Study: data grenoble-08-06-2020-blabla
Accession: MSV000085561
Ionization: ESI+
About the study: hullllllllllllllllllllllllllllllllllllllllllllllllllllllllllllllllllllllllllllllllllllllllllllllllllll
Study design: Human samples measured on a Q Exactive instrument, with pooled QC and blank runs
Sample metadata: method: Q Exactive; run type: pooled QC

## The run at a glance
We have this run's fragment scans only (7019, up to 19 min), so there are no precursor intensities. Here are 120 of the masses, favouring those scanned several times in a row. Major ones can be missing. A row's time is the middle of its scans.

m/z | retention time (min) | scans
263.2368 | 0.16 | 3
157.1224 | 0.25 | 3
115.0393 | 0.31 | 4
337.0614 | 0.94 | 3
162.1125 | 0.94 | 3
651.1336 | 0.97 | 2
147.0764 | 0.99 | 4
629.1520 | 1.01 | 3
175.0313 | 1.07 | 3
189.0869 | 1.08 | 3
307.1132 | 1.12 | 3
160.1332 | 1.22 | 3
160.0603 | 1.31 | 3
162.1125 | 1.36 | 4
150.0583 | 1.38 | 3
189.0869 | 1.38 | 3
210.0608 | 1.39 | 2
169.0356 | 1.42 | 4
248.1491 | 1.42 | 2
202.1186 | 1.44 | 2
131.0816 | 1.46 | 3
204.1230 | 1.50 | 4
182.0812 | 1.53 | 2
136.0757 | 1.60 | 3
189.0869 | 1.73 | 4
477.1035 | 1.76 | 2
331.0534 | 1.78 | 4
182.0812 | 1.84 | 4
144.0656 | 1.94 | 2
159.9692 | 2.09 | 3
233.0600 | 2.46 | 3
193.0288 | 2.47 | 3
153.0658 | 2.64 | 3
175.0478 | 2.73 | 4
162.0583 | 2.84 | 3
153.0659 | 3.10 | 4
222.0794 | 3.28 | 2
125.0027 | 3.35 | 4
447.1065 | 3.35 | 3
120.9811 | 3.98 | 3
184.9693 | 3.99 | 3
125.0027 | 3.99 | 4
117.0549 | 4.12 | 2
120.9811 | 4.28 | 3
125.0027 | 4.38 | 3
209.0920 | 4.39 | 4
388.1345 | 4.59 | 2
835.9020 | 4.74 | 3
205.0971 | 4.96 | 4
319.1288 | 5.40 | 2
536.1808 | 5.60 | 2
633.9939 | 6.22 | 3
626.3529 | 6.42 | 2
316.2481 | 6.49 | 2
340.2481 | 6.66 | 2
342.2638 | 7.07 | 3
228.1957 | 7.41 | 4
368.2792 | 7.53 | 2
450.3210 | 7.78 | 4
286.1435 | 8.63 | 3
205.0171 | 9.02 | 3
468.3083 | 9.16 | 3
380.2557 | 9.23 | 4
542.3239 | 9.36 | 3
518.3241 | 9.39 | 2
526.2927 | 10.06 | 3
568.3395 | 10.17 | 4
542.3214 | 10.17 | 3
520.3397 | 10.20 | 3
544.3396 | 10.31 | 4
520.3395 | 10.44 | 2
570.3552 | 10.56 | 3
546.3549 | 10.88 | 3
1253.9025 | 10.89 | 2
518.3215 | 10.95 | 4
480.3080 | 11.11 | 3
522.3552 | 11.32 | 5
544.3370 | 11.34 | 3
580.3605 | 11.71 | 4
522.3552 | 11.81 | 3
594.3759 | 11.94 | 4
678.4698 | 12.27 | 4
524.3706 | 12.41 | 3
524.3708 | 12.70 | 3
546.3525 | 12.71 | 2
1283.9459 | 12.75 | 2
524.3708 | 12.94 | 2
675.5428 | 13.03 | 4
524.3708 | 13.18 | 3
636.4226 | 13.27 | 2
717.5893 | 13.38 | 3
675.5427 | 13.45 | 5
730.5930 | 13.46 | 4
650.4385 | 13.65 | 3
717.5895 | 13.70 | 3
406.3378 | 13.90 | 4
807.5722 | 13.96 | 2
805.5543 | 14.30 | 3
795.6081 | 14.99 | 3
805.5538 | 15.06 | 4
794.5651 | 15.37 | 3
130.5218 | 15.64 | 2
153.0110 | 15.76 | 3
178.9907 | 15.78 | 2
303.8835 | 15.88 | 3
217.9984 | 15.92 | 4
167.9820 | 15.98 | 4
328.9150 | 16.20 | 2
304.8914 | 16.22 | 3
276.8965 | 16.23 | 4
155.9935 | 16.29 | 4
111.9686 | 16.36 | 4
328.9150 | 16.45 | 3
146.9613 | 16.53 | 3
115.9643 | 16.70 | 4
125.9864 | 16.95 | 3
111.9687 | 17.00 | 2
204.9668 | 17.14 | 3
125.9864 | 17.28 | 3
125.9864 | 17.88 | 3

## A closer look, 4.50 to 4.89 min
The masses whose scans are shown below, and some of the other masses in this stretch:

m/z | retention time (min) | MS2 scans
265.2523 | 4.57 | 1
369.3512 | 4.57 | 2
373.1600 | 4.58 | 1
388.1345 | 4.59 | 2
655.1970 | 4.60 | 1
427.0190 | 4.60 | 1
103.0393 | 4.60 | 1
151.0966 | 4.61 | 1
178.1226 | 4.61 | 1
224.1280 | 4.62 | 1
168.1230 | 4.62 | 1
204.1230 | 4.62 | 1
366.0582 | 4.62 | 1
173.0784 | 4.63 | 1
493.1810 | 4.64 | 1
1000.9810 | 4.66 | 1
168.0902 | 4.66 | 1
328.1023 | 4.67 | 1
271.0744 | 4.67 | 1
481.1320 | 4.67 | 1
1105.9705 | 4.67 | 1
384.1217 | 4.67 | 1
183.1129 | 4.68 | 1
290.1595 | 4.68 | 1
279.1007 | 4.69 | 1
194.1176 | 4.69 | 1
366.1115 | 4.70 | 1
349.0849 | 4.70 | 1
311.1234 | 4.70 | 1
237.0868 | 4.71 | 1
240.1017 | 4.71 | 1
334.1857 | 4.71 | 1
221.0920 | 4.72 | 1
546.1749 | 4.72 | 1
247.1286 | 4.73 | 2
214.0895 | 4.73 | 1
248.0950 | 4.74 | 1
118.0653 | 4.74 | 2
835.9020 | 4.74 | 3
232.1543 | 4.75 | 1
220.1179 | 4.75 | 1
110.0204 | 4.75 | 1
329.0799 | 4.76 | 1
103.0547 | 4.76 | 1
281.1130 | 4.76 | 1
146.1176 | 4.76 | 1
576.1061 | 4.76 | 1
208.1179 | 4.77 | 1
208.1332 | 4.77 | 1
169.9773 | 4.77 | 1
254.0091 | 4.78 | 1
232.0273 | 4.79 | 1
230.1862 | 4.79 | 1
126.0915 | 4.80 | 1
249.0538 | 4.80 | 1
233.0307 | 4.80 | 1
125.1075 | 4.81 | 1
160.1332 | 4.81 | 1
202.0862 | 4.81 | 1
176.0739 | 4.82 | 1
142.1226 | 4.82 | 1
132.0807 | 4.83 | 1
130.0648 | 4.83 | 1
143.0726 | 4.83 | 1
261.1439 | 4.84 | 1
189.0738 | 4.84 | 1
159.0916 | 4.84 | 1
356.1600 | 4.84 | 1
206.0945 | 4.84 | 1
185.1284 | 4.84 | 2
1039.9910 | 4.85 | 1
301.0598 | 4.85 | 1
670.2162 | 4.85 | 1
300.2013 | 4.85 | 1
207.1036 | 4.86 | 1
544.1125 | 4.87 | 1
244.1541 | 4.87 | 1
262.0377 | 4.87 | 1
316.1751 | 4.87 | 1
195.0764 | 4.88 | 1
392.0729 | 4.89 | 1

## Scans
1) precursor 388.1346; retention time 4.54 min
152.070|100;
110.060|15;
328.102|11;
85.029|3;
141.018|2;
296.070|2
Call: Tentative composition C15H22N3O9+.
Peaks:
110.060: C6H8NO+
152.070: C8H10NO2+

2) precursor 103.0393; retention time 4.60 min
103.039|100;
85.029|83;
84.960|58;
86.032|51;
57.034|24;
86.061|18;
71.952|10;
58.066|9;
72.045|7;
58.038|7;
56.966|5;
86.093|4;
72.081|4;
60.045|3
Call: Tentative composition C4H7O3+.

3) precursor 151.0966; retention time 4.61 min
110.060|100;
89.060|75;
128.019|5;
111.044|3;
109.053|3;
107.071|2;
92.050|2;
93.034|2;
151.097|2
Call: Composition C6H15O4+; not identified further. Much of the strong signal is not assigned to this ion.

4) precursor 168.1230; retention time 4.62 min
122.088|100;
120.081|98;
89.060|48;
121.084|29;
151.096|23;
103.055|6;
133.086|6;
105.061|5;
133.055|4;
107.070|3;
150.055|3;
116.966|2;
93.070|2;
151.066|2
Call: Composition C6H18NO4+; not identified further. This scan alone may not settle the call. Much of the strong signal is not assigned to this ion.

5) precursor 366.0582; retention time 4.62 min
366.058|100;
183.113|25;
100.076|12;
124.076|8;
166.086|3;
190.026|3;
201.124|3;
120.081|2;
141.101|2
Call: Tentative composition C14H17KNO8+. Another ion of the same compound would help confirm this.

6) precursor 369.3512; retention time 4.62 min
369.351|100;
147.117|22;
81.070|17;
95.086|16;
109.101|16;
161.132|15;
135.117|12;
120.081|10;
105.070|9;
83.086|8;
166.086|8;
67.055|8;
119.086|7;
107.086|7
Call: Small ions: 135.117 C10H15+, 120.081 C8H10N+, 119.086 C9H11+, 109.101 C8H13+, 107.086 C8H11+, 105.070 C8H9+, 95.086 C7H11+, 83.086 C6H11+, 81.070 C6H9+, 67.055 C5H7+.

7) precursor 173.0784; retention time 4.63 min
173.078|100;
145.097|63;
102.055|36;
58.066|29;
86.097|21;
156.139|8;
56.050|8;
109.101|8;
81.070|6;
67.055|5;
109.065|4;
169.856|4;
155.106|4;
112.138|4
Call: Small ions: 102.055 C4H8NO2+.

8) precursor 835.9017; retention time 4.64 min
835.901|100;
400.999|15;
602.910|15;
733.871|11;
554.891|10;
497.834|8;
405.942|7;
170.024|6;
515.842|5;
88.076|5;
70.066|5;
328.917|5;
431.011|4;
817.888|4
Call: Small ions: 88.076 C4H10NO+, 70.066 C4H8N+.

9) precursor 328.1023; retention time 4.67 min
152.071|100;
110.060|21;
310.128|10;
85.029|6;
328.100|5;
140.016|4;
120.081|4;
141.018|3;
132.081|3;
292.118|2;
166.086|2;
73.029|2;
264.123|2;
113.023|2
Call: Level 2: Acetaminophen glucuronide | C14H17NO8 | [M+H]+ | CC(O)=Nc1ccc(OC2OC(C(=O)O)C(O)C(O)C2O)cc1 Isomers are not excluded. Class: Organic oxygen compounds / Organooxygen compounds.
Peaks:
73.029: C3H5O2+
85.029: C4H5O2+
110.060: C6H8NO+
113.023: C5H5O3+
141.018: C6H5O4+
152.071: C8H10NO2+
328.100: C14H18NO8+ precursor

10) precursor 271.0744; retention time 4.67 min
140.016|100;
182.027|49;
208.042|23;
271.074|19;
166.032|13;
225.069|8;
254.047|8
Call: Likely 3-(Cystein-S-yl)paracetamol, CC(=O)Nc1ccc(O)c(SCC(N)C(=O)O)c1 (C11H14N2O4S, [M+H]+). Class: Carboxylic acids and derivatives.
Possible structures for C11H14N2O4S [M+H]+ (probability):
3-(Cystein-S-yl)paracetamol, CC(=O)Nc1ccc(O)c(SCC(N)C(=O)O)c1: 75%
CC(=O)Nc1ccc(O)cc1SCC(N)C(=O)O: 4%
not listed: 21%
Peaks:
140.016: C6H6NOS+
166.032: C8H8NOS+
182.027: C8H8NO2S+ (piece *Sc1cc(NC(C)=O)ccc1O)
208.042: C10H10NO2S+ (CH5NO2 lost)
271.074: C11H15N2O4S+ precursor

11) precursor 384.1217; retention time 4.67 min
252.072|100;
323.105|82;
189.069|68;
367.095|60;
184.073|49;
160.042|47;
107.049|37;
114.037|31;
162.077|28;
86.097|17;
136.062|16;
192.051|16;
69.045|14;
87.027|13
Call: Small ions: 107.049 C7H7O+, 86.097 C5H12N+, 69.045 C3H5N2+.

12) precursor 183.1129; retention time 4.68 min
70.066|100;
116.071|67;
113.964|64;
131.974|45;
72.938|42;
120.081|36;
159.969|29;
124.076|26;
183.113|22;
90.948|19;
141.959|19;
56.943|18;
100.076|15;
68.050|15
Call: Likely 2-amino-5-pyrrol-1-ylpentanoic acid, NC(CCCn1cccc1)C(=O)O (C9H14N2O2, [M+H]+).
Possible structures for C9H14N2O2 [M+H]+ (probability):
2-amino-5-pyrrol-1-ylpentanoic acid, NC(CCCn1cccc1)C(=O)O: 74%
not listed: 26%
Peaks:
68.050: C4H6N+ (piece *n1cccc1)
70.066: C4H8N+
100.076: C5H10NO+ (C4H5NO lost)
116.071: C5H10NO2+ (piece *CCCC(N)C(=O)O)
120.081: C8H10N+ (CH5NO2 lost)
124.076: C7H10NO+ (C2H5NO lost)
183.113: C9H15N2O2+ precursor

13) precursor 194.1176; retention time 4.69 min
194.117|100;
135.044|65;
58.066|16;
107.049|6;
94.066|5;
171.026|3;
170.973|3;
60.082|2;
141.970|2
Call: Tentatively (4-carboxyphenyl)methyl-trimethylazanium, C[N+](C)(C)Cc1ccc(C(=O)O)cc1 (C11H16NO2, [M]+).
Possible structures for C11H16NO2 [M]+ (probability):
(4-carboxyphenyl)methyl-trimethylazanium, C[N+](C)(C)Cc1ccc(C(=O)O)cc1: 56%
(3-carboxyphenyl)methyl-trimethylazanium, C[N+](C)(C)Cc1cccc(C(=O)O)c1: 6%
not listed: 38%
Peaks:
58.066: C3H8N+
94.066: C6H8N+
107.049: C7H7O+ (C4H9NO lost)
135.044: C8H7O2+ (C3H9N lost)
194.117: C11H16NO2+ precursor

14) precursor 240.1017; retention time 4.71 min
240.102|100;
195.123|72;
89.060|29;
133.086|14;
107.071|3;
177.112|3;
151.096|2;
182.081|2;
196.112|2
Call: Tentative composition C15H14NO2+. This spectrum alone may not be enough to confirm it.

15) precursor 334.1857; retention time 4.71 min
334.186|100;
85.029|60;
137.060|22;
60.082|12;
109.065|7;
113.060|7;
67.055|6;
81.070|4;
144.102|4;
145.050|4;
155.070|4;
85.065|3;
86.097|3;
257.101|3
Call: Tentatively the lipid CAR 8:1;O3 (C15H27NO7, [M+H]+).
Peaks:
60.082: C3H10N+
67.055: C5H7+
81.070: C6H9+
85.029: C4H5O2+
85.065: C5H9O+
86.097: C5H12N+
109.065: C7H9O+
113.060: C6H9O2+
137.060: C8H9O2+
144.102: C7H14NO2+
145.050: C6H9O4+
155.070: C8H11O3+
334.186: C15H28NO7+ precursor

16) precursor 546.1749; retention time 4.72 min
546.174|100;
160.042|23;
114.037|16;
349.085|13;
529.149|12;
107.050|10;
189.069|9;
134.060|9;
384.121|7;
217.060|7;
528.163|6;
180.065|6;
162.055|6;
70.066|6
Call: C22H32N3O11S+; most likely C22H31N3O11S as [M+H]+. No structure assigned.
Peaks:
70.066: C4H8N+
107.050: C7H7O+
114.037: C5H8NS+
134.060: C8H8NO+
160.042: C6H10NO2S+
162.055: C9H8NO2+
546.174: C22H32N3O11S+ precursor

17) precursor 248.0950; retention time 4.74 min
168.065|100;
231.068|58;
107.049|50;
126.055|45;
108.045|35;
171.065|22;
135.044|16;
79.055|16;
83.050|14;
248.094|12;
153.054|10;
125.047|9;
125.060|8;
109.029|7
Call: Composition C10H18NO4S+; not identified further. This scan alone may not settle the call.
Peaks:
79.055: C6H7+
83.050: C5H7O+
107.049: C7H7O+
109.029: C6H5O2+
125.060: C7H9O2+
135.044: C8H7O2+
153.054: C8H9O3+
168.065: C8H10NO3+
171.065: C8H11O4+ (C2H7NS lost)
231.068: C10H15O4S+ (NH3 lost)
248.094: C10H18NO4S+ precursor

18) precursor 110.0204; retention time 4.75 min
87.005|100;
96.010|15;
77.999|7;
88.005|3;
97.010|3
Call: Reads as inorganic or metal-containing ion.

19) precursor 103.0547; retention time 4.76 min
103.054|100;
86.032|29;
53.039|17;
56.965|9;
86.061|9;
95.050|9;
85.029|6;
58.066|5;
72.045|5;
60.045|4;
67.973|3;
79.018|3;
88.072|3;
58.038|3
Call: Unknown.

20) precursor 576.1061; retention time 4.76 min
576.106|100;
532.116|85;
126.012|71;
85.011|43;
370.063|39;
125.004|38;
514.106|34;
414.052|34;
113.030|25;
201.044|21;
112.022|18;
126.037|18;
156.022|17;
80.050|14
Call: C20H26N5O11S2+; most likely C20H25N5O11S2 as [M+H]+. No structure assigned.
Peaks:
80.050: C5H6N+
85.011: C4H5S+
112.022: C5H6NS+
125.004: C4H3N3S+•
126.012: C4H4N3S+
126.037: C6H8NS+
156.022: C5H6N3OS+
514.106: C19H24N5O8S2+ (CH2O3 lost)
576.106: C20H26N5O11S2+ precursor

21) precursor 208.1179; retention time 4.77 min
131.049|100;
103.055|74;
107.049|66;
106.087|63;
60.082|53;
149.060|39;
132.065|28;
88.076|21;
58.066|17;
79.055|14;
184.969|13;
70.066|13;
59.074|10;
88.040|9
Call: Tentative composition C8H18NO5+.
Possible structures for C8H17NO5 [M+H]+ (probability):
O=C(OCCCO)N(CCO)CCO (in silico): 15%
not listed: 85%
Peaks:
58.066: C3H8N+
60.082: C3H10N+
70.066: C4H8N+
79.055: C6H7+
88.040: C3H6NO2+
88.076: C4H10NO+
106.087: C4H12NO2+
107.049: C7H7O+
132.065: C5H10NO3+ (C3H8O2 lost)

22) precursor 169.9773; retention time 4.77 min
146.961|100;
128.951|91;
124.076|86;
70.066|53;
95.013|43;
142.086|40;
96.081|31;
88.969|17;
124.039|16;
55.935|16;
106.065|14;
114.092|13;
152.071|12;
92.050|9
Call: Probably not a sample metabolite as such: iron adduct ion, FeC4H6N2O2+.

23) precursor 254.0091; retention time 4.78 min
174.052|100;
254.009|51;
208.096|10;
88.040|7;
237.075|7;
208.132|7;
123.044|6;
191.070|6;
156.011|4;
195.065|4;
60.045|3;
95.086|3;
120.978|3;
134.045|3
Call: Likely Paracetamol sulfate, CC(=O)Nc1ccc(OS(=O)(=O)O)cc1 (C8H9NO5S, [M+Na]+). Class: Organic sulfuric acids and derivatives.
Possible structures for C8H9NO5S [M+Na]+ (probability):
Paracetamol sulfate, CC(=O)Nc1ccc(OS(=O)(=O)O)cc1: 83%
not listed: 17%
Peaks:
88.040: C3H6NO2+
123.044: C7H7O2+
174.052: C8H9NNaO2+ (SO3 lost)
254.009: C8H9NNaO5S+ precursor

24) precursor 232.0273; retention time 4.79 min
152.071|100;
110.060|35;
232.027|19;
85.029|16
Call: Elutes with scan 23, and together they fit one molecule, C8H9NO5S, as [M+Na]+ there and [M+H]+ here. Likely Paracetamol sulfate, CC(=O)Nc1ccc(OS(=O)(=O)O)cc1 (C8H9NO5S, [M+H]+). Class: Organic sulfuric acids and derivatives.
Possible structures for C8H9NO5S [M+H]+ (probability):
Paracetamol sulfate, CC(=O)Nc1ccc(OS(=O)(=O)O)cc1: 89%
not listed: 11%
Peaks:
85.029: C4H5O2+
110.060: C6H8NO+
152.071: C8H10NO2+ (piece *Oc1ccc(NC(C)=O)cc1)
232.027: C8H10NO5S+ precursor

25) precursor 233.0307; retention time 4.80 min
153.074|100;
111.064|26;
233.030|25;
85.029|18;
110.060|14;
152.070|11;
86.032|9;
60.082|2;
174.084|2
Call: Composition C8H10NO5S+; not identified further. What was isolated is the M+1 isotope of that ion.

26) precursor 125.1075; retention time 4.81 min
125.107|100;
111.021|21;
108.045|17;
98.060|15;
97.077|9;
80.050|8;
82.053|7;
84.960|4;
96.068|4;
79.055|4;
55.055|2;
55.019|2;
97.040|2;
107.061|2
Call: Composition C7H13N2+; not identified further. Possibly formed in the source.

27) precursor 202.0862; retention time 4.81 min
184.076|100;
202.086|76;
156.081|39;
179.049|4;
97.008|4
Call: Mass differences fit H2O to 184.076, CH2O2 to 156.081.

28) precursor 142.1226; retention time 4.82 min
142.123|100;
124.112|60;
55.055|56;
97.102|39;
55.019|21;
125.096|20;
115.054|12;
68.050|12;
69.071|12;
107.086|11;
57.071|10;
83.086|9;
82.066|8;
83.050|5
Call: Likely Pregabalin, CC(C)CC(CN)CC(=O)O (C8H17NO2, [M+H-H2O]+). Class: Carboxylic acids and derivatives.
Possible structures for C8H17NO2 [M+H-H2O]+ (probability):
Pregabalin, CC(C)CC(CN)CC(=O)O: 74%
2-(2-aminoethyl)hexanoic acid, CCCCC(CCN)C(=O)O: 11%
2-(2-aminoethyl)-4-methylpentanoic acid, CC(C)CC(CCN)C(=O)O: 8%
not listed: 7%
Peaks:
55.019: C3H3O+ (C5H13N lost)
55.055: C4H7+ (C4H9NO lost)
57.071: C4H9+ (piece *CC(C)C)
68.050: C4H6N+ (C4H10O lost)
69.071: C5H9+ (C3H7NO lost)
82.066: C5H8N+ (C3H8O lost)
83.050: C5H7O+ (C3H9N lost)
83.086: C6H11+ (C2H5NO lost)
97.102: C7H13+ (CH3NO lost)
107.086: C8H11+ (H2O + NH3 lost)
124.112: C8H14N+ (H2O lost)
125.096: C8H13O+ (NH3 lost)
142.123: C8H16NO+ precursor

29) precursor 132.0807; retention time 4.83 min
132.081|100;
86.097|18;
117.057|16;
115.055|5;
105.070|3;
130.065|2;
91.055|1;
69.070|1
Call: Composition C9H10N+; not identified further. Class: Indoles and derivatives.
Peaks:
91.055: C7H7+ (C2H3N lost)
105.070: C8H9+ (HCN lost)
115.055: C9H7+ (NH3 lost)
117.057: C8H7N+•
132.081: C9H10N+ precursor

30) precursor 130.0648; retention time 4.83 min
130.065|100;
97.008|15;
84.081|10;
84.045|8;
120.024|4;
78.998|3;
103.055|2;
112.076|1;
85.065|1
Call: Composition C9H8N+; not identified further.

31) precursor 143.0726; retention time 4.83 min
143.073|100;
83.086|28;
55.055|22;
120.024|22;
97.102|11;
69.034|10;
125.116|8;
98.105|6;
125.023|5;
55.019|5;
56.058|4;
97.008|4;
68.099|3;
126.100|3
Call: Small ions: 83.086 C6H11+.

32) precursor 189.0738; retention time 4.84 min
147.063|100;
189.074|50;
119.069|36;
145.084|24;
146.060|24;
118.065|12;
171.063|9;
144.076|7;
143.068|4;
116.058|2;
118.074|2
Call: Reads as siloxane background ion.

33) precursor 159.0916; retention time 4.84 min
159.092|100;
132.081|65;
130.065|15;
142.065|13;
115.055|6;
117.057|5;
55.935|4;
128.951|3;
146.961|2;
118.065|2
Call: C10H11N2+; most likely C10H10N2 as [M+H]+. No structure assigned.
Possible structures for C10H10N2 [M+H]+ (probability):
1,2,3,4-tetrahydropyrrolo[2,3-b]indole, c1ccc2c3c([nH]c2c1)NCC3: 15%
not listed: 85%
Peaks:
115.055: C9H7+ (CH4N2 lost)
130.065: C9H8N+ (CH3N lost)
132.081: C9H10N+ (HCN lost)
142.065: C10H8N+ (NH3 lost)
159.092: C10H11N2+ precursor

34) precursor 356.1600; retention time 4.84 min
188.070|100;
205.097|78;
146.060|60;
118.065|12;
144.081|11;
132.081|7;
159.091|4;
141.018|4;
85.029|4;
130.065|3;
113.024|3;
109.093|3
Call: Tentative composition C19H22N3O4+.
Possible structures for C19H21N3O4 [M+H]+ (probability):
Cc1noc(C)c1CCC(=O)NC(Cc1c[nH]c2ccccc12)C(=O)O: 20%
Cc1ncc(CO)c(CNC(Cc2c[nH]c3ccccc23)C(=O)O)c1O: 4%
not listed: 76%
Peaks:
85.029: C4H5O2+
118.065: C8H8N+
132.081: C9H10N+
141.018: C6H5O4+
144.081: C10H10N+
146.060: C9H8NO+
159.091: C10H11N2+
188.070: C11H10NO2+
205.097: C11H13N2O2+

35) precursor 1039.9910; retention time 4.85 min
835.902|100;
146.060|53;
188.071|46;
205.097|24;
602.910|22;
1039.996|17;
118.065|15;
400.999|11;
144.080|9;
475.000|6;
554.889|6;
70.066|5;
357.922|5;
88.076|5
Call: Small ions: 118.065 C8H8N+, 70.066 C4H8N+.

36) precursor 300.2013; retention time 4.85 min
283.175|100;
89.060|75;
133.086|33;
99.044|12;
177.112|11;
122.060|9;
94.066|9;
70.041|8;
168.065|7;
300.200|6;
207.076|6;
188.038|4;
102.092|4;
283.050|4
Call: Composition C12H30NO7+; not identified further. Class: Organooxygen compounds.
Peaks:
89.060: C4H9O2+
99.044: C5H7O2+
133.086: C6H13O3+
300.200: C12H30NO7+ precursor

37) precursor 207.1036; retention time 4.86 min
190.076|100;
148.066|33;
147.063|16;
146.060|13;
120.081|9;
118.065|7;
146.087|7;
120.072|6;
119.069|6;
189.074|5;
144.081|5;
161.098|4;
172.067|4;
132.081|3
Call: Composition C11H13N2O2+; not identified further. What was isolated is the M+2 isotope of that ion.

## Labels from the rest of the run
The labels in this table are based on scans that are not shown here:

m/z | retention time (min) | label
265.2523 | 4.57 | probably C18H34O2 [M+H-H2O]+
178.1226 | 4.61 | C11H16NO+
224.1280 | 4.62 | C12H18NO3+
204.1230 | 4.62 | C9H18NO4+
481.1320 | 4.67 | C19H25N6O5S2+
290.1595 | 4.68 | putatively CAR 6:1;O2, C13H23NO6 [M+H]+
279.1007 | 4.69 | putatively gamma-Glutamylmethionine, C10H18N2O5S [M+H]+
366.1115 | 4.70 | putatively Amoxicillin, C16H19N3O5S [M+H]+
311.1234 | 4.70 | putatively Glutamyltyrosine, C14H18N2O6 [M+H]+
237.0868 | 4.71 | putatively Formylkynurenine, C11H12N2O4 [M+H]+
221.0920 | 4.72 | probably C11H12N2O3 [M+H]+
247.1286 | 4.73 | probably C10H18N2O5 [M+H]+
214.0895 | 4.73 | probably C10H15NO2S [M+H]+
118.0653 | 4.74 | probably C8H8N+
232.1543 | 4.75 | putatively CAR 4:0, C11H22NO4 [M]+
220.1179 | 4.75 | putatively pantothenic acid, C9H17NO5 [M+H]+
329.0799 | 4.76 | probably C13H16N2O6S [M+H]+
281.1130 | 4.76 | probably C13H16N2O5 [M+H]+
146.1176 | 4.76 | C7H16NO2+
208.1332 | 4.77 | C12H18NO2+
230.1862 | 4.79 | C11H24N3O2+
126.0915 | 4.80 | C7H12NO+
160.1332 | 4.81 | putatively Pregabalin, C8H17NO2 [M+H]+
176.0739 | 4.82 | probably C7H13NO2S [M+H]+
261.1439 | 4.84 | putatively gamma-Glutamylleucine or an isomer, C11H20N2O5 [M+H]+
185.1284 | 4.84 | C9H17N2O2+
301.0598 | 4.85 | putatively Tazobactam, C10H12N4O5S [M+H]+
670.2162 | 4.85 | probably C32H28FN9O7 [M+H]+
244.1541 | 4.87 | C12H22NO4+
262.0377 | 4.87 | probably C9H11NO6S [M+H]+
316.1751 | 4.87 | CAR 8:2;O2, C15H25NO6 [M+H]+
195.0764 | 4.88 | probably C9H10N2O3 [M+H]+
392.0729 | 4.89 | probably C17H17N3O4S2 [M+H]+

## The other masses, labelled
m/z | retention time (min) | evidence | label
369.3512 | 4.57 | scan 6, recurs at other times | not assigned (perhaps background, or a peak's tail)
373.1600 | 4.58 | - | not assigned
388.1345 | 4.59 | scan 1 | tentatively C15H22N3O9+
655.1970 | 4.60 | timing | probably [2M+H]+ of the molecule that gives 328.1023 (putatively Acetaminophen glucuronide or an isomer)
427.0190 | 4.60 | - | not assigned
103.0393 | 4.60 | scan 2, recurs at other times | tentatively C4H7O3+ (perhaps background, or a peak's tail)
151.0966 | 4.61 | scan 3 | probably C6H15O4+ (the spectrum may be mixed)
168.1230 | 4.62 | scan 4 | probably C6H18NO4+ (the spectrum may be mixed)
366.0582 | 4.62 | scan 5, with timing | probably [M+K]+ of the molecule that gives 328.1023 (putatively Acetaminophen glucuronide or an isomer)
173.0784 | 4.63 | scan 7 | not assigned
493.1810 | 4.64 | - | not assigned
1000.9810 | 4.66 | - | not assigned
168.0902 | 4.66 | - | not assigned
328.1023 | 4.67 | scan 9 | putatively Acetaminophen glucuronide or an isomer, C14H17NO8 [M+H]+
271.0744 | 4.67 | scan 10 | likely 3-(Cystein-S-yl)paracetamol, C11H14N2O4S [M+H]+
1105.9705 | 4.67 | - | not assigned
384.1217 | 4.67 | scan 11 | not assigned
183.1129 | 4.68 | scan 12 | likely 2-amino-5-pyrrol-1-ylpentanoic acid, C9H14N2O2 [M+H]+
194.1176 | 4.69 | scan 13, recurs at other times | tentatively (4-carboxyphenyl)methyl-trimethylazanium, C11H16NO2 [M]+, usually a lab contaminant (perhaps background, or a peak's tail)
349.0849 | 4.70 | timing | probably [M+H-NH3]+ of the molecule that gives 366.1115 (putatively Amoxicillin)
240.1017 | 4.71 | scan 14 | tentatively C15H14NO2+
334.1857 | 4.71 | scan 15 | tentatively CAR 8:1;O3, C15H27NO7 [M+H]+
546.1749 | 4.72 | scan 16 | probably C22H31N3O11S [M+H]+
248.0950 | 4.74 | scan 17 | probably C10H18NO4S+
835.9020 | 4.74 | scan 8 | not assigned
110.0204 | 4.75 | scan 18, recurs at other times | probably an inorganic or metal-containing ion (perhaps background, or a peak's tail)
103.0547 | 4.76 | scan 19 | not assigned
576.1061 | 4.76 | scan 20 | probably C20H25N5O11S2 [M+H]+
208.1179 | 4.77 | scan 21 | tentatively C8H18NO5+
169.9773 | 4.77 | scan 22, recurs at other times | probably an iron adduct ion (perhaps background, or a peak's tail)
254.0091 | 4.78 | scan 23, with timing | probably [M+Na]+ of the molecule that gives 232.0273 (likely Paracetamol sulfate)
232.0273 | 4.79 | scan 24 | likely Paracetamol sulfate, C8H9NO5S [M+H]+
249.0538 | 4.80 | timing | probably [M+NH4]+ of the molecule that gives 232.0273 (likely Paracetamol sulfate)
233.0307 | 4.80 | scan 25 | perhaps an isotope peak of C8H10NO5S+
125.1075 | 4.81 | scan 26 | probably C7H13N2+
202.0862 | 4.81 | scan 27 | not assigned
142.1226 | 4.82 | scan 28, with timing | probably [M+H-H2O]+ of the molecule that gives 160.1332 (putatively Pregabalin)
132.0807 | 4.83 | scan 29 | C9H10N+
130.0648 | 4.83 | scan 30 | probably C9H8N+
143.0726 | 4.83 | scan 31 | not assigned
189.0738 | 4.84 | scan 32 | probably a siloxane background ion
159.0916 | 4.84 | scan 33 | probably C10H10N2 [M+H]+
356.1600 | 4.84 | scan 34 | tentatively C19H22N3O4+
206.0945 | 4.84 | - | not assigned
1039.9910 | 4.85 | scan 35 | not assigned
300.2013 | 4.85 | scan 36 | C12H30NO7+
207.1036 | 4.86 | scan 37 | perhaps an isotope peak of C11H13N2O2+
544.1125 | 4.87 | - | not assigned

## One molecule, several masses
- At 4.67 min, 3 masses probably come from one molecule, putatively Acetaminophen glucuronide or an isomer (C14H17NO8): 328.1023 [M+H]+, 366.0582 [M+K]+ and 655.1970 [2M+H]+.
- At 4.70 min, 2 masses probably come from one molecule, putatively Amoxicillin (C16H19N3O5S): 366.1115 [M+H]+ and 349.0849 [M+H-NH3]+.
- At 4.79 min, 3 masses probably come from one molecule, likely Paracetamol sulfate (C8H9NO5S): 232.0273 [M+H]+, 254.0091 [M+Na]+ and 249.0538 [M+NH4]+.
- At 4.81 min, 2 masses probably come from one molecule, putatively Pregabalin (C8H17NO2): 160.1332 [M+H]+ and 142.1226 [M+H-H2O]+.